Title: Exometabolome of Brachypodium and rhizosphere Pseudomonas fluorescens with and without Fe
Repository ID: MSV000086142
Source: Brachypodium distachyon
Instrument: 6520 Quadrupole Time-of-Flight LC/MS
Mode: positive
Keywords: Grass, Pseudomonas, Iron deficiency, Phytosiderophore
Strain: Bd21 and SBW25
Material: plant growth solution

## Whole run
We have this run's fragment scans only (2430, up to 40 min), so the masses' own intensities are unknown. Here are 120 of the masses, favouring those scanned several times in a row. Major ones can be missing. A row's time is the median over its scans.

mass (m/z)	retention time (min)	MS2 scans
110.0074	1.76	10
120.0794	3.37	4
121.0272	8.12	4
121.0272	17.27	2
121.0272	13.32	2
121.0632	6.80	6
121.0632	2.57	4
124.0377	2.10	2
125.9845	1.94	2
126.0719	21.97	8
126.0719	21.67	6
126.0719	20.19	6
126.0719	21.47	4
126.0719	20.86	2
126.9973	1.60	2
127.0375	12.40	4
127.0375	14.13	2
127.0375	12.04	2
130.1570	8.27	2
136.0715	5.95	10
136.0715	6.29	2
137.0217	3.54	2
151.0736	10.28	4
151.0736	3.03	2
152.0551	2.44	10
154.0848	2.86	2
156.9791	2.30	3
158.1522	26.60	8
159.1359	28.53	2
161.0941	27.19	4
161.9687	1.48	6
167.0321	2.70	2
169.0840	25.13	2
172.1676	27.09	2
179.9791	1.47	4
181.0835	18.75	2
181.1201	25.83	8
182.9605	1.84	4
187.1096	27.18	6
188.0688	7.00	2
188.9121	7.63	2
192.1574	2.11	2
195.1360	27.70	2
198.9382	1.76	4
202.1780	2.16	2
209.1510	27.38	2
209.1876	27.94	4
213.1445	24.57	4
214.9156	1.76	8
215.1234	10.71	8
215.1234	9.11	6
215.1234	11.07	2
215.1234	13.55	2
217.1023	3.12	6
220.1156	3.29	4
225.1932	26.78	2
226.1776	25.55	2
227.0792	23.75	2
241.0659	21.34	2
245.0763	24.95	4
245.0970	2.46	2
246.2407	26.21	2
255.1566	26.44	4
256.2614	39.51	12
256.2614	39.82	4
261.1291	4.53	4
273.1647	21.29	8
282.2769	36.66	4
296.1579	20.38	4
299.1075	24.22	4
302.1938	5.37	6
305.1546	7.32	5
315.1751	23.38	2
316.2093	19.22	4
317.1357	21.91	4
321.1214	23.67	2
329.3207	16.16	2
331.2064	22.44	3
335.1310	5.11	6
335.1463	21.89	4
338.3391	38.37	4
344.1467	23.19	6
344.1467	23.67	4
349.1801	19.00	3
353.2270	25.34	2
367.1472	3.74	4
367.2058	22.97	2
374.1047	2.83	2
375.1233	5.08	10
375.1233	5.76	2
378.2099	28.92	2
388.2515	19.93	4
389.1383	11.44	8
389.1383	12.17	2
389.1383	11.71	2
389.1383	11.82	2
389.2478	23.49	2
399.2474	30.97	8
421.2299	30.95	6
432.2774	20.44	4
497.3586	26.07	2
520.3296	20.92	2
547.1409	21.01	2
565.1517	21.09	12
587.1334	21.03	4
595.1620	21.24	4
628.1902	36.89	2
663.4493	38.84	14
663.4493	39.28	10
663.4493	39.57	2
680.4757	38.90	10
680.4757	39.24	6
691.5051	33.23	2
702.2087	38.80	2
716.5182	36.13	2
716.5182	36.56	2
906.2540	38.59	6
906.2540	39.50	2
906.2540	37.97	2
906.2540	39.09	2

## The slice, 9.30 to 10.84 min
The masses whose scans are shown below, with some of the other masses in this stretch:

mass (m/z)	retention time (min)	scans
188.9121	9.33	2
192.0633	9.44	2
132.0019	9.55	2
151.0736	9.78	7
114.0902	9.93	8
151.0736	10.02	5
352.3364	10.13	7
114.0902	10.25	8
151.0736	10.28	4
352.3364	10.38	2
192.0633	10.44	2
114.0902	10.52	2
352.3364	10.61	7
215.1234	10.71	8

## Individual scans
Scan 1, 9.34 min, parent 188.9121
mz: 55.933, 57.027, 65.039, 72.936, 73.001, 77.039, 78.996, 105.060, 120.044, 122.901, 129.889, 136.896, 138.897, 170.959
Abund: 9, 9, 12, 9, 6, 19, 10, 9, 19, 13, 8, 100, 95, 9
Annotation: Likely inorganic or metal-containing ion. (p = 0.80)

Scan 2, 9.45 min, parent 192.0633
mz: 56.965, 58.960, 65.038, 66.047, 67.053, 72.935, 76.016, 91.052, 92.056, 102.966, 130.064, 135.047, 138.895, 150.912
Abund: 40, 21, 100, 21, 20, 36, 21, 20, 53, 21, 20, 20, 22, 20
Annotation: Ion formula probably C10H10NO3+. A better scan would help confirm this. Some main peaks are unassigned, so the spectrum may be mixed.

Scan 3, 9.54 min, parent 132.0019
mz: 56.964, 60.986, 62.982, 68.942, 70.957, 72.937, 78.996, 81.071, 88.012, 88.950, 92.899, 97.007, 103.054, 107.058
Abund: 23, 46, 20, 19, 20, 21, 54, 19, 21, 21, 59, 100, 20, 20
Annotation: Likely inorganic or metal-containing ion. A better scan would help confirm this. (p = 0.76)

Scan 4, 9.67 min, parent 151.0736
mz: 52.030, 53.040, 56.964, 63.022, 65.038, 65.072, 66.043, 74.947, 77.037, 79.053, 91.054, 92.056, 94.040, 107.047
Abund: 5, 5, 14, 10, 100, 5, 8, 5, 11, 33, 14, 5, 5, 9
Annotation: Composition C9H11O2+; not identified further. (p = 0.94).
Annotated peaks: 91.054 C7H7+ (C2H4O2 lost); 79.053 C6H7+ (C3H4O2 lost); 77.037 C6H5+ (C3H6O2 lost); 65.038 C5H5+ (C4H6O2 lost); 63.022 C5H3+ (C4H8O2 lost)

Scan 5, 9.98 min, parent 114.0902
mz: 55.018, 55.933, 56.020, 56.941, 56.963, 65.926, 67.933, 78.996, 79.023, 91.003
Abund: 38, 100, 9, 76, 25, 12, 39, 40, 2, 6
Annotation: Ion formula probably C6H12NO+. Some main peaks are unassigned, so the spectrum may be mixed.

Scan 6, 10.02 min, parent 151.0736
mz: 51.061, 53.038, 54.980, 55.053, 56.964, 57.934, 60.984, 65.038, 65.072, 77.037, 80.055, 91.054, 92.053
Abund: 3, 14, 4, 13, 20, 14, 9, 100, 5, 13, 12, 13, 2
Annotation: Likely formula C9H10O2 ([M+H]+, ion C9H11O2+). A better scan would help confirm this. (p = 0.83).
Annotated peaks: 91.054 C7H7+ (C2H4O2 lost); 65.038 C5H5+ (C4H6O2 lost); 55.053 C4H7+ (C5H4O2 lost); 53.038 C4H5+ (C5H6O2 lost)

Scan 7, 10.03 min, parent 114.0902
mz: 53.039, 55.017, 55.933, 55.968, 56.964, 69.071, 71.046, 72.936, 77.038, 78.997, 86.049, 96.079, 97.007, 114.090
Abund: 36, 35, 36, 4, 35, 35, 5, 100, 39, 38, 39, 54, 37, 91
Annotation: Likely formula C6H11NO ([M+H]+, ion C6H12NO+). Some main peaks are unassigned, so the spectrum may be mixed.

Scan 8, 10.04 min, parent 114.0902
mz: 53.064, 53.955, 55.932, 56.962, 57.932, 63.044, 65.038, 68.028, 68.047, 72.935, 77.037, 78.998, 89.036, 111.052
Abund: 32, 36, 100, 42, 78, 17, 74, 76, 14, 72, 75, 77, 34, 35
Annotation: Ion formula probably C6H12NO+. Some main peaks are unassigned, so the spectrum may be mixed.

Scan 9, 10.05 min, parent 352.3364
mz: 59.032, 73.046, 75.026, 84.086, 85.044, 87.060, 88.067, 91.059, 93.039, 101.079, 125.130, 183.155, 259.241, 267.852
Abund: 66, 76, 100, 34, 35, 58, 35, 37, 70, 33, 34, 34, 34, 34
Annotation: No confident match or formula.

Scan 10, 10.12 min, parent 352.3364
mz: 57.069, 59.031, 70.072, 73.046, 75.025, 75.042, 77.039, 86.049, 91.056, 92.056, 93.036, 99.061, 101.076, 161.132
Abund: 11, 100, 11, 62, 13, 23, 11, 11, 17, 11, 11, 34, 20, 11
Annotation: Low-mass fragments fit 77.039 C6H5+, 57.069 C4H9+.

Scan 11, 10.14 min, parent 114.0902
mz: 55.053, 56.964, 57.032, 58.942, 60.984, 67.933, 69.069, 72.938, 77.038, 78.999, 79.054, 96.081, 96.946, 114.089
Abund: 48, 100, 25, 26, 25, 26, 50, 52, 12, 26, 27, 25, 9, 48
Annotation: Ion formula probably C6H12NO+. Some main peaks are unassigned, so the spectrum may be mixed.

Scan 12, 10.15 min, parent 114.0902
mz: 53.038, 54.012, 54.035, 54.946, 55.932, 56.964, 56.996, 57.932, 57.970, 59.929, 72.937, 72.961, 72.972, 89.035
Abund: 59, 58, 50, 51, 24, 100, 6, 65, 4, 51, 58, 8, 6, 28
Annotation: Ion formula probably C6H12NO+. Some main peaks are unassigned, so the spectrum may be mixed.

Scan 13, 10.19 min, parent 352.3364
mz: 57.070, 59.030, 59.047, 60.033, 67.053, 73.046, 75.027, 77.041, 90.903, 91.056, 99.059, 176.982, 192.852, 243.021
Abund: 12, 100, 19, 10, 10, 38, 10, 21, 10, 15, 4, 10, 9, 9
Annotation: Low-mass fragments fit 67.053 C5H7+, 57.070 C4H9+.

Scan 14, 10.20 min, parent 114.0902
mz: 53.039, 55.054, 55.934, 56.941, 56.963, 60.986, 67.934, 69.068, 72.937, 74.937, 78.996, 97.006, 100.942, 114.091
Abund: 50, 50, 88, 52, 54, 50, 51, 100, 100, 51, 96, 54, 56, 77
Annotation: Ion formula probably C6H12NO+. Some main peaks are unassigned, so the spectrum may be mixed.

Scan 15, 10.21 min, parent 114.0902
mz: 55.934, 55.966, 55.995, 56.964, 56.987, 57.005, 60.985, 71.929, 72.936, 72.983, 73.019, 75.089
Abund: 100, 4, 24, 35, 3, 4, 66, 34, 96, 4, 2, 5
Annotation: Likely inorganic or metal-containing ion. (p = 0.80)

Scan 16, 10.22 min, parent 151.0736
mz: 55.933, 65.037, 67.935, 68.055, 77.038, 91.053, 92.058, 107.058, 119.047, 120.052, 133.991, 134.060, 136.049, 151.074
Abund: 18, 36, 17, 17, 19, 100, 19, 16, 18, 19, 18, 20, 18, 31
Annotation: Likely formula C9H10O2 ([M+H]+, ion C9H11O2+). (p = 0.90).
Annotated peaks: 151.074 C9H11O2+ precursor; 119.047 C8H7O+ (CH4O lost); 91.053 C7H7+ (C2H4O2 lost); 77.038 C6H5+ (C3H6O2 lost); 65.037 C5H5+ (C4H6O2 lost)
Ranked candidates for C9H10O2 [M+H]+: 2-Methoxy-4-vinylphenol, C=Cc1ccc(O)c(OC)c1, p=0.10; not listed, p=0.90

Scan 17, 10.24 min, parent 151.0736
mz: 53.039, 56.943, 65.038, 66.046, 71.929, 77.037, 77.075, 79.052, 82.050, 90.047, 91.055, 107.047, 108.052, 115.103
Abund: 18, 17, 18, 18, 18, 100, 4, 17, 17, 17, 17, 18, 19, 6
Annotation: Composition C9H11O2+; not identified further. A better scan would help confirm this. Some main peaks are unassigned, so the spectrum may be mixed.

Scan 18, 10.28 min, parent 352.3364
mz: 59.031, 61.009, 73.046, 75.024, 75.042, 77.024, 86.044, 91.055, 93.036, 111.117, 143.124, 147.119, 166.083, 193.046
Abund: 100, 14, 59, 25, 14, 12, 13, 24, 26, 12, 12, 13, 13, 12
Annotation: Low-mass fragments fit 111.117 C8H15+.

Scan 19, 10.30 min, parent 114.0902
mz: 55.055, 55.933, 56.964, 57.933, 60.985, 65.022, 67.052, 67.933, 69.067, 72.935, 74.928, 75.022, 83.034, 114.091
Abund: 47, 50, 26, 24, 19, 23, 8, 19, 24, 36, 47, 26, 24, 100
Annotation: Ion formula probably C6H12NO+. Some main peaks are unassigned, so the spectrum may be mixed.

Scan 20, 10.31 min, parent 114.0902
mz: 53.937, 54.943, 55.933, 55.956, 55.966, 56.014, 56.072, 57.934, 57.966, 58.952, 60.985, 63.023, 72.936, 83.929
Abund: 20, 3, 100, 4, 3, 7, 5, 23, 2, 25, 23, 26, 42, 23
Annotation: Likely inorganic or metal-containing ion. (p = 0.80)

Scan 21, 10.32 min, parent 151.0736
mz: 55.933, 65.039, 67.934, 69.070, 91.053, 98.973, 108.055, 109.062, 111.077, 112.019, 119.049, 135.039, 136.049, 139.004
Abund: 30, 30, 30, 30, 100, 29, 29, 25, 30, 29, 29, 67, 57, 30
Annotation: Tentatively 2-Methoxy-4-vinylphenol, C=Cc1ccc(O)c(OC)c1 (C9H10O2, [M+H]+). Some main peaks are unassigned, so the spectrum may be mixed.

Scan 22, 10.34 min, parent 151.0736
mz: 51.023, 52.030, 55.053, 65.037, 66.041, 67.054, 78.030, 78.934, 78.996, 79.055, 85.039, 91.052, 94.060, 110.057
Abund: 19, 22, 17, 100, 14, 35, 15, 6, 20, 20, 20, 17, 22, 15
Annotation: Likely formula C9H10O2 ([M+H]+, ion C9H11O2+). (p = 0.82).
Annotated peaks: 91.052 C7H7+ (C2H4O2 lost); 79.055 C6H7+ (C3H4O2 lost); 67.054 C5H7+ (C4H4O2 lost); 65.037 C5H5+ (C4H6O2 lost); 51.023 C4H3+ (C5H8O2 lost)
Ranked candidates for C9H10O2 [M+H]+: 4-ethoxybenzaldehyde, CCOc1ccc(C=O)cc1, p=0.11; hepta-3,6-diynyl acetate, C#CCC#CCCOC(C)=O, p=0.04; not listed, p=0.85

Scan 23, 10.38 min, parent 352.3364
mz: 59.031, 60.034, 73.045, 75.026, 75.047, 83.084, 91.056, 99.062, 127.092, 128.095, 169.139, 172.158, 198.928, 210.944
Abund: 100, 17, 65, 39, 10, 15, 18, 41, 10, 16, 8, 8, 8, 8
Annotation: Low-mass fragments fit 83.084 C6H11+.

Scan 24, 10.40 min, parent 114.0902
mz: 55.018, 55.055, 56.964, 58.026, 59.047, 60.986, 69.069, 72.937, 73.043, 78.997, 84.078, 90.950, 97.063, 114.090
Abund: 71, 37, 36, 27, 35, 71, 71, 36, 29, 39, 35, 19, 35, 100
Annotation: Ion formula probably C6H12NO+.

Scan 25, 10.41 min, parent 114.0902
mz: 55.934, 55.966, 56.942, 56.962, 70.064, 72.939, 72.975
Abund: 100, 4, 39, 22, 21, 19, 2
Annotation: Likely inorganic or metal-containing ion. (p = 0.80)

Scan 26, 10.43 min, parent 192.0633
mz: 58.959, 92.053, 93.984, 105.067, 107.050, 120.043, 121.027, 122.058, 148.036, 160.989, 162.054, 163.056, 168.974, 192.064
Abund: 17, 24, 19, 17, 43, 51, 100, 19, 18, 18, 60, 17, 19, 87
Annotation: Ion formula probably C10H10NO3+.

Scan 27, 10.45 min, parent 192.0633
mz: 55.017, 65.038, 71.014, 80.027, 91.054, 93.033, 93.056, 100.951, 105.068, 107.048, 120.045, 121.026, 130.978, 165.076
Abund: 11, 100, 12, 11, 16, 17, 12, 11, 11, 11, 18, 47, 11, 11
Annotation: Likely formula C10H9NO3 ([M+H]+, ion C10H10NO3+). (p = 0.80).
Annotated peaks: 107.048 C7H7O+ (C3H3NO2 lost); 105.068 C8H9+ (C2HNO3 lost); 93.056 C6H7N+•; 93.033 C6H5O+ (C4H5NO2 lost); 91.054 C7H7+ (C3H3NO3 lost); 65.038 C5H5+ (C5H5NO3 lost); 55.017 C3H3O+ (C7H7NO2 lost)

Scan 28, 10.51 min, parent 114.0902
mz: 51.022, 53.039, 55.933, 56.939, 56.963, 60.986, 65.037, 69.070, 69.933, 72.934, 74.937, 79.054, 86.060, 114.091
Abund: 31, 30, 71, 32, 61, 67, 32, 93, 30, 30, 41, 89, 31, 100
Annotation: Likely formula C6H11NO ([M+H]+, ion C6H12NO+). Some main peaks are unassigned, so the spectrum may be mixed.

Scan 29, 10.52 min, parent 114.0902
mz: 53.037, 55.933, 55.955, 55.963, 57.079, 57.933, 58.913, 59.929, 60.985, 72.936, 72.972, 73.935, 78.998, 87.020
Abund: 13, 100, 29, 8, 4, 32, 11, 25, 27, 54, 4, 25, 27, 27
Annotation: Likely inorganic or metal-containing ion. (p = 0.80)

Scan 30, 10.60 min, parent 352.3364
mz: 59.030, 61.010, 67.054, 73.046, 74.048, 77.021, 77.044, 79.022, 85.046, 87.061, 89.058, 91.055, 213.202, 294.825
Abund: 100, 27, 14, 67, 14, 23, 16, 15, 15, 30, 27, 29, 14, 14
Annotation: Low-mass fragments fit 67.054 C5H7+.

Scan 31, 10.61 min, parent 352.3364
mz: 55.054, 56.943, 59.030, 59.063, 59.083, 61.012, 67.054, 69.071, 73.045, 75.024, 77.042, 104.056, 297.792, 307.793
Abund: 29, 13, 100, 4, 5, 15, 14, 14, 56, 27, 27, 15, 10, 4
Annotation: Low-mass fragments fit 67.054 C5H7+, 55.054 C4H7+.

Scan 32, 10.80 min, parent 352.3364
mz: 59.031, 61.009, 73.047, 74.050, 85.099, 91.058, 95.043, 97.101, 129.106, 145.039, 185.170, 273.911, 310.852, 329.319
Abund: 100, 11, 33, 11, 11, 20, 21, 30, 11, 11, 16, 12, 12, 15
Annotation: Low-mass fragments fit 97.101 C7H13+, 85.099 C6H13+.

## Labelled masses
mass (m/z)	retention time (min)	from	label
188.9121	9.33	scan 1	probably an inorganic or metal-containing ion
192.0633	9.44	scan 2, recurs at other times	tentatively C10H10NO3+ (the spectrum may be mixed) (perhaps background, or a peak's tail)
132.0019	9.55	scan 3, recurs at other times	probably an inorganic or metal-containing ion (perhaps background, or a peak's tail)
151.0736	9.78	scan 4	C9H11O2+
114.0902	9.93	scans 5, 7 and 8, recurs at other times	probably C6H11NO [M+H]+ (the spectrum may be mixed) (perhaps background, or a peak's tail)
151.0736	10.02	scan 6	probably C9H10O2 [M+H]+
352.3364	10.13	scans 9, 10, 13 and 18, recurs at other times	no label (perhaps background, or a peak's tail)
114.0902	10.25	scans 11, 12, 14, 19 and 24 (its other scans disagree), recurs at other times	tentatively C6H12NO+ (the spectrum may be mixed) (perhaps background, or a peak's tail)
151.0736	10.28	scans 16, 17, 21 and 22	tentatively 2-Methoxy-4-vinylphenol, C9H10O2 [M+H]+ (the spectrum may be mixed)
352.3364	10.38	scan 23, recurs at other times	no label (perhaps background, or a peak's tail)
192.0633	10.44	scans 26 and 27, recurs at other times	probably C10H9NO3 [M+H]+ (perhaps background, or a peak's tail)
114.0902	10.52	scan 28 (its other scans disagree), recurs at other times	probably C6H11NO [M+H]+ (the spectrum may be mixed) (perhaps background, or a peak's tail)
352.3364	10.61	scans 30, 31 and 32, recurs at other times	no label (perhaps background, or a peak's tail)
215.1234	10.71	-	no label